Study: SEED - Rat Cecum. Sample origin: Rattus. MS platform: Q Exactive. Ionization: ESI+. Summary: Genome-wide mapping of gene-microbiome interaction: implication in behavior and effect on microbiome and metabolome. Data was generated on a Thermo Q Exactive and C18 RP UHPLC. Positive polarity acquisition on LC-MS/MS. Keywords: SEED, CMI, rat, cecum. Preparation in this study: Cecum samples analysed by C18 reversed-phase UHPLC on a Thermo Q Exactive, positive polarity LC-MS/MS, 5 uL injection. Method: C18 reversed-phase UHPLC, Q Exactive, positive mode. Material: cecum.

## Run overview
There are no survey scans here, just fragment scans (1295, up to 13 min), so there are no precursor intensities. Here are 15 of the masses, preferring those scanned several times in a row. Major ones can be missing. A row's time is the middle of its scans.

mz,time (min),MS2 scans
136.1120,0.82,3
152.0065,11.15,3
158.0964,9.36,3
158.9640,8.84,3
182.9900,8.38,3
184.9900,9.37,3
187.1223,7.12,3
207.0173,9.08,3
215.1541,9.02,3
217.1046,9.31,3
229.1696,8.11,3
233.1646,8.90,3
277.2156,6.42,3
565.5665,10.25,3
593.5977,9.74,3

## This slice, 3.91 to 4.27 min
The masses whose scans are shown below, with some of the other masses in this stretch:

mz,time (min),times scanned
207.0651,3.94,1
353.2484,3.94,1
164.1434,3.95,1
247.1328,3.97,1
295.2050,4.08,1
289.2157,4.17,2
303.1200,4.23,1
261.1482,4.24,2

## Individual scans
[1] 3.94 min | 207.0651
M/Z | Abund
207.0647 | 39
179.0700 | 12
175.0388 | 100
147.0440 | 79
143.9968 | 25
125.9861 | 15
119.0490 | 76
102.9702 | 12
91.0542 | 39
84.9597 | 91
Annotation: [M+H-H2O]+ of C11H12O5; best candidate, uncertain: Sinapic acid, COc1cc(C=CC(=O)O)cc(OC)c1O. Estimated probability 0.64.
Assigned peaks:
- 207.0647 precursor
- 179.0700 C10H11O3+ (loss of CO)
- 175.0388 C10H7O3+ (loss of CH4O)
- 147.0440 C9H7O2+ (loss of C2H4O2)
- 119.0490 C8H7O+ (loss of C3H4O3)
- 91.0542 C7H7+
Ranked candidates for C11H12O5 [M+H-H2O]+:
- Sinapic acid, COc1cc(C=CC(=O)O)cc(OC)c1O: 64%
- not listed: 36%

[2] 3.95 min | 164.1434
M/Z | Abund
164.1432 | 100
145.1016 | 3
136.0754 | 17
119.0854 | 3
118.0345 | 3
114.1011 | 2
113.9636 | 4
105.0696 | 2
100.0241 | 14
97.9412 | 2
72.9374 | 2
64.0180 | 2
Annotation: The ion is C11H18N+. This scan alone may not settle the call.

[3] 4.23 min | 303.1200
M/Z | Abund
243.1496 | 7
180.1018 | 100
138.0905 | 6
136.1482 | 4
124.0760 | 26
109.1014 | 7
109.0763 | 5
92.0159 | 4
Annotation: Tentative composition C15H20NaO5+. Another ion of the same compound would help confirm this. Much of the strong signal is not assigned to this ion.

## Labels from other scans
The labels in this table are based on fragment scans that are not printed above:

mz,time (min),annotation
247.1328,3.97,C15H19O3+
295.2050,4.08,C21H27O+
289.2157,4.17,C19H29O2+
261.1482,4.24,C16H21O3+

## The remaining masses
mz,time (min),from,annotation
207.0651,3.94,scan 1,"tentatively Sinapic acid, C11H12O5 [M+H-H2O]+"
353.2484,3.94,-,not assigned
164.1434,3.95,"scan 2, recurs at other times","probably C11H18N+ (perhaps background, or a peak's tail)"
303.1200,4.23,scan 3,tentatively C15H20NaO5+ (the spectrum may be mixed)